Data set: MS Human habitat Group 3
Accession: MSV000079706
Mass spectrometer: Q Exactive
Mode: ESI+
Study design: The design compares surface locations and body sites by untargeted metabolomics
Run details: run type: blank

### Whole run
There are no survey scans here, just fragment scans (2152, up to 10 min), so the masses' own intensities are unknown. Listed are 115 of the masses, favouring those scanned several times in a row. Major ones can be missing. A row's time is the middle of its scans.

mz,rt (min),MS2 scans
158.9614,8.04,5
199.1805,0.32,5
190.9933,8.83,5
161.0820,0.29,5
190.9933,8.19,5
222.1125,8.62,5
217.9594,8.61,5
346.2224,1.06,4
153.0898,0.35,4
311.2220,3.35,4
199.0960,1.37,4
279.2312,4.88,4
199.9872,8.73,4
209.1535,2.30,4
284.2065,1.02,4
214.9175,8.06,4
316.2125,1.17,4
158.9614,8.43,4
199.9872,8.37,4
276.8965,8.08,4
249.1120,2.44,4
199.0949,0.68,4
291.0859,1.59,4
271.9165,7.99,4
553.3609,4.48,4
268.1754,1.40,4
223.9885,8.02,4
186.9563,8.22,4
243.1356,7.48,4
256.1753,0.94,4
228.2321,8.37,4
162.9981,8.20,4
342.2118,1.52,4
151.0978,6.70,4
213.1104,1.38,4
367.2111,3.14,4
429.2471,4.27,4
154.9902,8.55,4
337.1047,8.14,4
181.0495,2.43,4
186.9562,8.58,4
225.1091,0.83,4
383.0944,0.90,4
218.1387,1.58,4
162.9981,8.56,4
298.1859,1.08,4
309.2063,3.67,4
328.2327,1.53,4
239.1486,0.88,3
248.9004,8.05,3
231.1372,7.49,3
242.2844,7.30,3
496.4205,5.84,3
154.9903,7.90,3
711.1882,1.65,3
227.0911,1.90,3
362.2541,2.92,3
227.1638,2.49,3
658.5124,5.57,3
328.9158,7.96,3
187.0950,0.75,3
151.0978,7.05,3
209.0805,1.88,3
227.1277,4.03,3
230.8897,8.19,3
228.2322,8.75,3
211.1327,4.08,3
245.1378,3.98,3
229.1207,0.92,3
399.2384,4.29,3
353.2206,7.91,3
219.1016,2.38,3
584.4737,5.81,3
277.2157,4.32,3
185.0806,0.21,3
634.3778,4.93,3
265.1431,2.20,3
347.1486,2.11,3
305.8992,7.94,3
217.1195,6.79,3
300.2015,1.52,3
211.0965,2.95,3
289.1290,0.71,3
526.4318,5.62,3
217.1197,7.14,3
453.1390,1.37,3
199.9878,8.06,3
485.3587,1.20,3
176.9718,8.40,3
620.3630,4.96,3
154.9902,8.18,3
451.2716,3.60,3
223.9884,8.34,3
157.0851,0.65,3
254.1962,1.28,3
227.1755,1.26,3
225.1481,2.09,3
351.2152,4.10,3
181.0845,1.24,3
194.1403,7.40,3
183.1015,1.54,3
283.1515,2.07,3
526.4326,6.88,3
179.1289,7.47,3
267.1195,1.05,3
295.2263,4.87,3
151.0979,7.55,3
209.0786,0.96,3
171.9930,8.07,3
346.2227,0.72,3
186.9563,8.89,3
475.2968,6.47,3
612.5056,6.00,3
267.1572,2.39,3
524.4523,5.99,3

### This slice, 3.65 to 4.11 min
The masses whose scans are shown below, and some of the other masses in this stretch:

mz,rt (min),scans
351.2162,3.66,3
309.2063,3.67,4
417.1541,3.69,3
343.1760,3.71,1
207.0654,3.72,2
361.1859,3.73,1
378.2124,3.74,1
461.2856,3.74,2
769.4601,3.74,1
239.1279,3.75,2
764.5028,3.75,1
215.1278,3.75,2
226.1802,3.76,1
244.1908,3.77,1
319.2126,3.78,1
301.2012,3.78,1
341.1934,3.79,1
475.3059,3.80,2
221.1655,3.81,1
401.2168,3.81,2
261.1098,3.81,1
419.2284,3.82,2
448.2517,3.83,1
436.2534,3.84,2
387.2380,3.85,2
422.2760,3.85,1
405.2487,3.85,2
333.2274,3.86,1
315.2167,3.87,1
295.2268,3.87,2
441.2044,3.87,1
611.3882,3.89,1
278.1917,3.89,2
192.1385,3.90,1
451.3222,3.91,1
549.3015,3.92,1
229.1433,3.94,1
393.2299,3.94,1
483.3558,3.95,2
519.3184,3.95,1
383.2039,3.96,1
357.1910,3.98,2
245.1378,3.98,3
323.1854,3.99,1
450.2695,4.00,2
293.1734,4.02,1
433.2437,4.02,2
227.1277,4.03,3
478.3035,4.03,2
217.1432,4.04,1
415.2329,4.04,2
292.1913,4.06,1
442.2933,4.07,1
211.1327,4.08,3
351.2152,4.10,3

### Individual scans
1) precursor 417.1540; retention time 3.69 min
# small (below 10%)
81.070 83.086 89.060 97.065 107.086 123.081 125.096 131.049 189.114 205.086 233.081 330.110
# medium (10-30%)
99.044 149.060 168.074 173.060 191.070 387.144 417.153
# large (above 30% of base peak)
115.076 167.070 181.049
Ion formula probably C22H25O8+. Confidence 0.89.
Ranked candidates for C22H26O9 [M+H-H2O]+:
  Ciwujiatone, COc1cc(C(=O)C2COC(c3cc(OC)c(O)c(OC)c3)C2CO)cc(OC)c1O, p=0.20
  something else, p=0.80
Assigned peaks:
  81.070 C6H9+
  83.086 C6H11+
  89.060 C4H9O2+
  97.065 C6H9O+
  99.044 C5H7O2+
  107.086 C8H11+
  115.076 C6H11O2+
  123.081 C8H11O+
  125.096 C8H13O+
  131.049 C9H7O+
  149.060 C9H9O2+
  167.070 C9H11O3+
  173.060 C11H9O2+
  181.049 C9H9O4+
  191.070 C11H11O3+
  205.086 C12H13O3+
  233.081 C13H13O4+
  387.144 C21H23O7+
  417.153 C22H25O8+ (precursor)

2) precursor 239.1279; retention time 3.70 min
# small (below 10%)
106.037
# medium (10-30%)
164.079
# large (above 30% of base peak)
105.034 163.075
C13H19O4+; most likely C13H18O4 as [M+H]+. No structure assigned. Confidence 0.97. Class: Benzene and substituted derivatives.
Assigned peaks:
  105.034 C7H5O+
  163.075 C10H11O2+

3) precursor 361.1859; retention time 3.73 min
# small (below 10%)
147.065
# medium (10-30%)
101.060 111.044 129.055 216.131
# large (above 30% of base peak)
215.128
C17H29O8+; most likely C17H28O8 as [M+H]+. No structure assigned. Confidence 0.97. Class: Carboxylic acids and derivatives.
Ranked candidates for C17H28O8 [M+H]+:
  CC(C)(COC(=O)CCCCC(=O)O)COC(=O)CCCCC(=O)O, p=0.46
  6-[5-(5-carboxypentanoyloxy)pentoxy]-6-oxohexanoic acid, O=C(O)CCCCC(=O)OCCCCCOC(=O)CCCCC(=O)O, p=0.10
  6-[3-(5-carboxypentanoyloxy)pentoxy]-6-oxohexanoic acid, CCC(CCOC(=O)CCCCC(=O)O)OC(=O)CCCCC(=O)O, p=0.09
  6-[2-(5-carboxypentanoyloxy)pentoxy]-6-oxohexanoic acid, CCCC(COC(=O)CCCCC(=O)O)OC(=O)CCCCC(=O)O, p=0.05
  6-[4-(5-carboxypentanoyloxy)pentoxy]-6-oxohexanoic acid, CC(CCCOC(=O)CCCCC(=O)O)OC(=O)CCCCC(=O)O, p=0.04
  something else, p=0.26
Assigned peaks:
  101.060 C5H9O2+
  111.044 C6H7O2+
  129.055 C6H9O3+
  147.065 C6H11O4+
  215.128 C11H19O4+

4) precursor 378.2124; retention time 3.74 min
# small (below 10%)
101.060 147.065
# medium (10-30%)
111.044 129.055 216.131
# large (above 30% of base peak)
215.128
Comes out with scan 3, and together they fit one molecule, C17H28O8, as [M+H]+ there and [M+NH4]+ here. That would make the ion C17H32NO8+.
Ranked candidates for C17H28O8 [M+NH4]+:
  CC(C)(COC(=O)CCCCC(=O)O)COC(=O)CCCCC(=O)O, p=0.48
  6-[5-(5-carboxypentanoyloxy)pentoxy]-6-oxohexanoic acid, O=C(O)CCCCC(=O)OCCCCCOC(=O)CCCCC(=O)O, p=0.11
  6-[3-(5-carboxypentanoyloxy)pentoxy]-6-oxohexanoic acid, CCC(CCOC(=O)CCCCC(=O)O)OC(=O)CCCCC(=O)O, p=0.06
  6-[4-(5-carboxypentanoyloxy)pentoxy]-6-oxohexanoic acid, CC(CCCOC(=O)CCCCC(=O)O)OC(=O)CCCCC(=O)O, p=0.05
  6-[2-(5-carboxypentanoyloxy)pentoxy]-6-oxohexanoic acid, CCCC(COC(=O)CCCCC(=O)O)OC(=O)CCCCC(=O)O, p=0.04
  something else, p=0.26
Assigned peaks:
  101.060 C5H9O2+
  111.044 C6H7O2+
  129.055 C6H9O3+
  147.065 C6H11O4+
  215.128 C11H19O4+

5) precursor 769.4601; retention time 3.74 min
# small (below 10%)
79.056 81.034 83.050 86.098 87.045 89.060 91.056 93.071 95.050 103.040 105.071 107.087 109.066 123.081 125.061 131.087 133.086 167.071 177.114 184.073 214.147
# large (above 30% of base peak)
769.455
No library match. Formula: undetermined. By mass alone: 167.071 C9H11O3+, 123.081 C8H11O+, 89.060 C4H9O2+, 87.045 C4H7O2+, 81.034 C5H5O+. Possible markers: 89.060 (polyethylene glycol unit).

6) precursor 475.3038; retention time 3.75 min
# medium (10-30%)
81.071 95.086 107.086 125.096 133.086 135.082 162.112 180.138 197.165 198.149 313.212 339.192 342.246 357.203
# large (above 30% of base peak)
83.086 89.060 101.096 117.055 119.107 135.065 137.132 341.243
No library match. Formula: undetermined. By mass alone: 137.132 C10H17+, 125.096 C8H13O+, 119.107 C6H15O2+, 117.055 C5H9O3+, 107.086 C8H11+, 101.096 C6H13O+, 95.086 C7H11+, 89.060 C4H9O2+, 83.086 C6H11+, 81.071 C6H9+. Possible markers: 89.060 (polyethylene glycol unit).

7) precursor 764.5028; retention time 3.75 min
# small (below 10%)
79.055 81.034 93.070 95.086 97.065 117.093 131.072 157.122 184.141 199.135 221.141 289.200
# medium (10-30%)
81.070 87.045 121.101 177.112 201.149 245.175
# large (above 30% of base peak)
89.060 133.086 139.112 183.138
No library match. Formula: undetermined. By mass alone: 121.101 C9H13+, 97.065 C6H9O+, 95.086 C7H11+, 93.070 C7H9+, 89.060 C4H9O2+, 87.045 C4H7O2+, 81.070 C6H9+, 81.034 C5H5O+. Possible markers: 89.060 (polyethylene glycol unit).

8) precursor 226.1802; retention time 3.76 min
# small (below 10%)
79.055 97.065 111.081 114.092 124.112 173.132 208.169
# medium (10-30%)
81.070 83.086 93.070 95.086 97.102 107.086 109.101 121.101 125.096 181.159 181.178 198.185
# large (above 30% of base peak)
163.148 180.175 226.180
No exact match. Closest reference: Brassylic acid, O=C(O)CCCCCCCCCCCC(=O)O ([M+H-H2O]+ 227.1642), shifted by -0.9840 (+HN -O). That gives C13H24NO2+. Treat the relationship as a lead only.
Assigned peaks:
  79.055 C6H7+
  81.070 C6H9+
  83.086 C6H11+
  93.070 C7H9+
  95.086 C7H11+
  97.065 C6H9O+
  97.102 C7H13+
  107.086 C8H11+
  109.101 C8H13+
  111.081 C7H11O+
  114.092 C6H12NO+
  121.101 C9H13+
  124.112 C8H14N+
  125.096 C8H13O+
  163.148 C12H19+
  173.132 C13H17+
  180.175 C12H22N+
  181.159 C12H21O+
  208.169 C13H22NO+
  226.180 C13H24NO2+ (precursor)

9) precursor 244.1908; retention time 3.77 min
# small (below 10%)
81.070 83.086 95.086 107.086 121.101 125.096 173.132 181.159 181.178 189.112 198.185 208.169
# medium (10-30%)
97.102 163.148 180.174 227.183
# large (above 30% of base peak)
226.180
C13H26NO3+; most likely C13H25NO3 as [M+H]+. No structure assigned. Confidence 0.97. Class: Fatty Acyls.
Ranked candidates for C13H25NO3 [M+H]+:
  13-amino-13-oxotridecanoic acid, NC(=O)CCCCCCCCCCCC(=O)O (in silico), p=0.21
  something else, p=0.79
Assigned peaks:
  81.070 C6H9+
  83.086 C6H11+
  95.086 C7H11+
  97.102 C7H13+
  107.086 C8H11+
  121.101 C9H13+
  125.096 C8H13O+
  163.148 C12H19+
  173.132 C13H17+
  180.174 C12H22N+
  181.159 C12H21O+
  198.185 C12H24NO+
  208.169 C13H22NO+
  226.180 C13H24NO2+

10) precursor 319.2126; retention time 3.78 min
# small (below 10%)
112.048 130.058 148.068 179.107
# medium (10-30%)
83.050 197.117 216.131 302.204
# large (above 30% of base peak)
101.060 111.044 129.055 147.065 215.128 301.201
C16H31O6+; most likely C16H30O6 as [M+H]+. No structure assigned. Confidence 0.98. Class: Fatty Acyls.
Ranked candidates for C16H30O6 [M+H]+:
  bis(3-hydroxy-2,2-dimethylpropyl) hexanedioate, CC(C)(CO)COC(=O)CCCCC(=O)OCC(C)(C)CO, p=0.21
  bis(5-hydroxypentyl) hexanedioate, O=C(CCCCC(=O)OCCCCCO)OCCCCCO, p=0.05
  something else, p=0.74
Assigned peaks:
  83.050 C5H7O+
  101.060 C5H9O2+
  111.044 C6H7O2+
  129.055 C6H9O3+
  147.065 C6H11O4+
  215.128 C11H19O4+
  301.201 C16H29O5+

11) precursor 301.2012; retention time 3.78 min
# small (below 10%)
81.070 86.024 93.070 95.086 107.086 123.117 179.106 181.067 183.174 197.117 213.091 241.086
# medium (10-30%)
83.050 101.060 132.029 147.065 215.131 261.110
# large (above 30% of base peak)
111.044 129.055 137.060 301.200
Appears at about the same time as scan 10, and the two masses fit one molecule, C16H30O6, as [M+H]+ there and [M+H-H2O]+ here. That would make the ion C16H29O5+.
Assigned peaks:
  81.070 C6H9+
  83.050 C5H7O+
  93.070 C7H9+
  95.086 C7H11+
  101.060 C5H9O2+
  107.086 C8H11+
  111.044 C6H7O2+
  123.117 C9H15+
  129.055 C6H9O3+
  137.060 C8H9O2+
  147.065 C6H11O4+
  183.174 C12H23O+
  197.117 C11H17O3+
  301.200 C16H29O5+ (precursor)

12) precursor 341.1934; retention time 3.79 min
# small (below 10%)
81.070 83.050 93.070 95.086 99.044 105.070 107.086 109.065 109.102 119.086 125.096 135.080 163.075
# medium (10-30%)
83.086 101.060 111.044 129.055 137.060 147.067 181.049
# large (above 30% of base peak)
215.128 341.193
Appears at about the same time as scan 10, and the two masses fit one molecule, C16H30O6, as [M+H]+ there and [M+Na]+ here. The ion is then C16H30NaO6+.
Assigned peaks:
  81.070 C6H9+
  83.050 C5H7O+
  83.086 C6H11+
  93.070 C7H9+
  95.086 C7H11+
  99.044 C5H7O2+
  101.060 C5H9O2+
  105.070 C8H9+
  107.086 C8H11+
  109.065 C7H9O+
  109.102 C8H13+
  111.044 C6H7O2+
  119.086 C9H11+
  125.096 C8H13O+
  129.055 C6H9O3+
  135.080 C9H11O+
  137.060 C8H9O2+
  163.075 C10H11O2+
  215.128 C11H19O4+
  341.193 C16H30NaO6+ (precursor)

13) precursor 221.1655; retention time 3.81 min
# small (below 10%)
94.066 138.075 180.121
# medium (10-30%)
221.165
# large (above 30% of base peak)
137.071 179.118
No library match. Candidate ion formulas, none certain: C13H21N2O+ 0.59. Top candidate: [M+H]+ of C13H20N2O. If C13H21N2O+: assigned ions: 179.118 C10H15N2O+, 137.071 C7H9N2O+, 94.066 C6H8N+. Losses from the precursor: C3H6 to 179.118.

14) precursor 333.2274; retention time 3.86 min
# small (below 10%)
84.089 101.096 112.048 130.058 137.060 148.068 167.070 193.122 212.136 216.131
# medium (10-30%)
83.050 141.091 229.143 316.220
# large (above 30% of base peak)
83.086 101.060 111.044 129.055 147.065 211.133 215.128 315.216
C17H33O6+; most likely C17H32O6 as [M+H]+. No structure assigned. Confidence 0.99. Class: Fatty Acyls.
Assigned peaks:
  83.050 C5H7O+
  83.086 C6H11+
  101.060 C5H9O2+
  101.096 C6H13O+
  111.044 C6H7O2+
  129.055 C6H9O3+
  137.060 C8H9O2+
  141.091 C8H13O2+
  147.065 C6H11O4+
  167.070 C9H11O3+
  215.128 C11H19O4+
  229.143 C12H21O4+
  315.216 C17H31O5+

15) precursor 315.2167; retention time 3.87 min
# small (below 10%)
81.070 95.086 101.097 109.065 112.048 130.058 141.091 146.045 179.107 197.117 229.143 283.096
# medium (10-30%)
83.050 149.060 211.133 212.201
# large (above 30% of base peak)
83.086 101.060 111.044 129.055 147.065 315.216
Elutes with scan 14, and the two masses fit one molecule, C17H32O6, as [M+H]+ there and [M+H-H2O]+ here. That would make the ion C17H31O5+.
Assigned peaks:
  81.070 C6H9+
  83.050 C5H7O+
  83.086 C6H11+
  95.086 C7H11+
  101.060 C5H9O2+
  101.097 C6H13O+
  109.065 C7H9O+
  111.044 C6H7O2+
  129.055 C6H9O3+
  141.091 C8H13O2+
  147.065 C6H11O4+
  149.060 C9H9O2+
  197.117 C11H17O3+
  211.133 C12H19O3+
  229.143 C12H21O4+
  315.216 C17H31O5+ (precursor)

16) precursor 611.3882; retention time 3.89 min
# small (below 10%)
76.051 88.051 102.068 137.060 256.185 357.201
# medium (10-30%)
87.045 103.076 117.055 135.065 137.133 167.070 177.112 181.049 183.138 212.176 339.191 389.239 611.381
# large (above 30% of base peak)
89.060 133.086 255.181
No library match. Formula: undetermined. By mass alone: 137.133 C10H17+, 137.060 C8H9O2+, 117.055 C5H9O3+, 103.076 C5H11O2+, 89.060 C4H9O2+, 87.045 C4H7O2+. Possible markers: 89.060 (polyethylene glycol unit).

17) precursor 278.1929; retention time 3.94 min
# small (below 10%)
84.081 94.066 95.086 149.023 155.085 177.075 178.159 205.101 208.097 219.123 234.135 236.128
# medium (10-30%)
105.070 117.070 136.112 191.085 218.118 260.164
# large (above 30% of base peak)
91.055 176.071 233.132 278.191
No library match. Formula: undetermined. By mass alone: 136.112 C9H14N+, 117.070 C9H9+, 105.070 C8H9+, 95.086 C7H11+, 94.066 C6H8N+, 91.055 C7H7+, 84.081 C5H10N+. Possible markers: 91.055 (benzyl or tropylium), 84.081 (lysine or pipecolate immonium).

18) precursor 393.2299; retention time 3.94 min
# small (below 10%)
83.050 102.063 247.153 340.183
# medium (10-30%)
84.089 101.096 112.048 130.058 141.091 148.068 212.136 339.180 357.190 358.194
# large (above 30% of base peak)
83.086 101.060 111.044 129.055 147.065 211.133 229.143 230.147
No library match. Candidate ion formulas, none certain: C19H37O6S+ 0.11. Losses from the precursor: H2O + NH3 to 358.194. By mass alone: 129.055 C6H9O3+, 111.044 C6H7O2+, 101.096 C6H13O+, 101.060 C5H9O2+, 83.086 C6H11+, 83.050 C5H7O+.

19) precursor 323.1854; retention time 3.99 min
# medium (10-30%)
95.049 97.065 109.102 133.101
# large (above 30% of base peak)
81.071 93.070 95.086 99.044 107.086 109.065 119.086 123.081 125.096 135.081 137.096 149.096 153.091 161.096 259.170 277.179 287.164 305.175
Composition C18H27O5+; not identified further. Confidence 0.98.
Assigned peaks:
  81.071 C6H9+
  93.070 C7H9+
  95.049 C6H7O+
  95.086 C7H11+
  97.065 C6H9O+
  99.044 C5H7O2+
  107.086 C8H11+
  109.065 C7H9O+
  109.102 C8H13+
  119.086 C9H11+
  123.081 C8H11O+
  125.096 C8H13O+
  135.081 C9H11O+
  137.096 C9H13O+
  149.096 C10H13O+
  153.091 C9H13O2+
  161.096 C11H13O+
  259.170 C17H23O2+
  277.179 C17H25O3+
  287.164 C18H23O3+
  305.175 C18H25O4+

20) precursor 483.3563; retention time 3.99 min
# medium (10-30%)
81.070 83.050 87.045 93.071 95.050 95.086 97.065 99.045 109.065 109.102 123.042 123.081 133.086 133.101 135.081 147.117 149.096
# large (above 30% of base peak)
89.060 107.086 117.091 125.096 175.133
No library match. Formula: undetermined. By mass alone: 149.096 C10H13O+, 147.117 C11H15+, 135.081 C9H11O+, 125.096 C8H13O+, 123.081 C8H11O+, 117.091 C6H13O2+, 109.102 C8H13+, 109.065 C7H9O+, 107.086 C8H11+, 99.045 C5H7O2+, 97.065 C6H9O+, 95.086 C7H11+, 95.050 C6H7O+, 93.071 C7H9+, 89.060 C4H9O2+, 87.045 C4H7O2+, 83.050 C5H7O+, 81.070 C6H9+. Possible markers: 89.060 (polyethylene glycol unit).

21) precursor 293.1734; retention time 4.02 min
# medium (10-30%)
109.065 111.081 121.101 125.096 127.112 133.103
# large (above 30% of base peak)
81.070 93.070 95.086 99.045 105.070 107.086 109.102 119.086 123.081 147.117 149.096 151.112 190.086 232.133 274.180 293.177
Composition C17H25O4+; not identified further. A better scan would help confirm this. Confidence 0.91.
Assigned peaks:
  81.070 C6H9+
  93.070 C7H9+
  95.086 C7H11+
  99.045 C5H7O2+
  105.070 C8H9+
  107.086 C8H11+
  109.065 C7H9O+
  109.102 C8H13+
  111.081 C7H11O+
  119.086 C9H11+
  121.101 C9H13+
  123.081 C8H11O+
  125.096 C8H13O+
  127.112 C8H15O+
  147.117 C11H15+
  149.096 C10H13O+
  151.112 C10H15O+
  293.177 C17H25O4+ (precursor)

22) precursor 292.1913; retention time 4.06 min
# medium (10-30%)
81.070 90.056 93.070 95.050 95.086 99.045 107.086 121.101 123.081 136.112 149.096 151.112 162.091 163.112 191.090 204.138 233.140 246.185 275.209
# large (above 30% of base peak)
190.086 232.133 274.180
C17H26NO3+; most likely C17H25NO3 as [M+H]+. No structure assigned. Confidence 0.97.
Ranked candidates for C17H25NO3 [M+H]+:
  5-[2,6-di(propan-2-yl)anilino]-5-oxopentanoic acid, CC(C)c1cccc(C(C)C)c1NC(=O)CCCC(=O)O, p=0.21
  5-[2,4-di(propan-2-yl)anilino]-5-oxopentanoic acid, CC(C)c1ccc(NC(=O)CCCC(=O)O)c(C(C)C)c1, p=0.08
  something else, p=0.71
Assigned peaks:
  81.070 C6H9+
  90.056 C3H8NO2+
  93.070 C7H9+
  95.050 C6H7O+
  95.086 C7H11+
  99.045 C5H7O2+
  107.086 C8H11+
  121.101 C9H13+
  123.081 C8H11O+
  136.112 C9H14N+
  149.096 C10H13O+
  151.112 C10H15O+
  162.091 C10H12NO+
  163.112 C11H15O+
  190.086 C11H12NO2+
  204.138 C13H18NO+
  232.133 C14H18NO2+
  246.185 C16H24NO+
  274.180 C17H24NO2+

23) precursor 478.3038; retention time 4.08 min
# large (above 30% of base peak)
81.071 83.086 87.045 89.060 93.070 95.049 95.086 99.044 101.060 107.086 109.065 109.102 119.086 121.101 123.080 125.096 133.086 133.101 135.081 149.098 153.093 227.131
Ion formula probably C23H44NO9+. Confidence 0.58.
Assigned peaks:
  81.071 C6H9+
  83.086 C6H11+
  87.045 C4H7O2+
  89.060 C4H9O2+
  93.070 C7H9+
  95.049 C6H7O+
  95.086 C7H11+
  99.044 C5H7O2+
  101.060 C5H9O2+
  107.086 C8H11+
  109.065 C7H9O+
  109.102 C8H13+
  119.086 C9H11+
  121.101 C9H13+
  123.080 C8H11O+
  125.096 C8H13O+
  135.081 C9H11O+
  227.131 C15H17NO+•

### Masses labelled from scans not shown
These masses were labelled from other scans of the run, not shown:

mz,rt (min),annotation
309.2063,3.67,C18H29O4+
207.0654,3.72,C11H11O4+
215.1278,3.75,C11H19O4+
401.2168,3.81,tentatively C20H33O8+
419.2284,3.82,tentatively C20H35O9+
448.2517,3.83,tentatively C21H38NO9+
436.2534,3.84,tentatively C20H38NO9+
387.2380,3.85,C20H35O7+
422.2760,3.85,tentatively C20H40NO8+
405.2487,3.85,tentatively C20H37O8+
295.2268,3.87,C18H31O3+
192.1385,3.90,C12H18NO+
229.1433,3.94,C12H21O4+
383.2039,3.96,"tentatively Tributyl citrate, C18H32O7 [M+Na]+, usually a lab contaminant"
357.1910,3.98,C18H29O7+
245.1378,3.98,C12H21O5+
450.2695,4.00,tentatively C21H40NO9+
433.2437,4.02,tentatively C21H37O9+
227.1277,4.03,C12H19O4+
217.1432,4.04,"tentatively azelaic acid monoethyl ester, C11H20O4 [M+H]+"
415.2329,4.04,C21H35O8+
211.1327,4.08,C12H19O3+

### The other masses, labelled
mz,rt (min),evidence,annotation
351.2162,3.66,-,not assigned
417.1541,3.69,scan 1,tentatively C22H25O8+
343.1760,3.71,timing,probably [M+H-H2O]+ of the molecule that gives 361.1859 (C17H28O8)
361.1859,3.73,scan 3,probably C17H28O8 [M+H]+
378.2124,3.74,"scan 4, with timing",probably [M+NH4]+ of the molecule that gives 361.1859 (C17H28O8)
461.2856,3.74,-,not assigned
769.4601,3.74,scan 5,not assigned
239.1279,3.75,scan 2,probably C13H18O4 [M+H]+
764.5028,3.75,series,"probably a PEG-type polymer or detergent, one of a series 44.026 Da apart in neutral mass"
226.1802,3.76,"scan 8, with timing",probably [M+H-H2O]+ of the molecule that gives 244.1908 (C13H25NO3)
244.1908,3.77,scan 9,probably C13H25NO3 [M+H]+
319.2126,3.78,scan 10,probably C16H30O6 [M+H]+
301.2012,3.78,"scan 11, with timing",probably [M+H-H2O]+ of the molecule that gives 319.2126 (C16H30O6)
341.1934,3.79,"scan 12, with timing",probably [M+Na]+ of the molecule that gives 319.2126 (C16H30O6)
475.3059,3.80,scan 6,not assigned
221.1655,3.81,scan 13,not assigned
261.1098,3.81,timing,probably [M+Na]+ of the molecule that gives 239.1279 (C13H18O4)
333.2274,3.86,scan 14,probably C17H32O6 [M+H]+
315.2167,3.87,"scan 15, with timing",probably [M+H-H2O]+ of the molecule that gives 333.2274 (C17H32O6)
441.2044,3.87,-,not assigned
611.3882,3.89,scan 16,not assigned
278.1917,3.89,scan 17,not assigned
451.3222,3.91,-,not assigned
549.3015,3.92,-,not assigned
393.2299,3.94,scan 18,not assigned
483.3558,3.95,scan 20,not assigned
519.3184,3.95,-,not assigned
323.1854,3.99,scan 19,C18H27O5+
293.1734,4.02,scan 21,probably C17H25O4+
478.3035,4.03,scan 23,tentatively C23H44NO9+
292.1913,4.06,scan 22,probably C17H25NO3 [M+H]+
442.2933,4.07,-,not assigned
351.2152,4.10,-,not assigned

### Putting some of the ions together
- At 3.73 min, 3 masses probably come from one molecule, C17H28O8: 361.1859 [M+H]+, 378.2124 [M+NH4]+ and 343.1760 [M+H-H2O]+.
- At 3.75 min, 2 masses probably come from one molecule, C13H18O4: 239.1279 [M+H]+ and 261.1098 [M+Na]+.
- At 3.77 min, 2 masses probably come from one molecule, C13H25NO3: 244.1908 [M+H]+ and 226.1802 [M+H-H2O]+.
- At 3.78 min, 3 masses probably come from one molecule, C16H30O6: 319.2126 [M+H]+, 341.1934 [M+Na]+ and 301.2012 [M+H-H2O]+.
- At 3.86 min, 2 masses probably come from one molecule, C17H32O6: 333.2274 [M+H]+ and 315.2167 [M+H-H2O]+.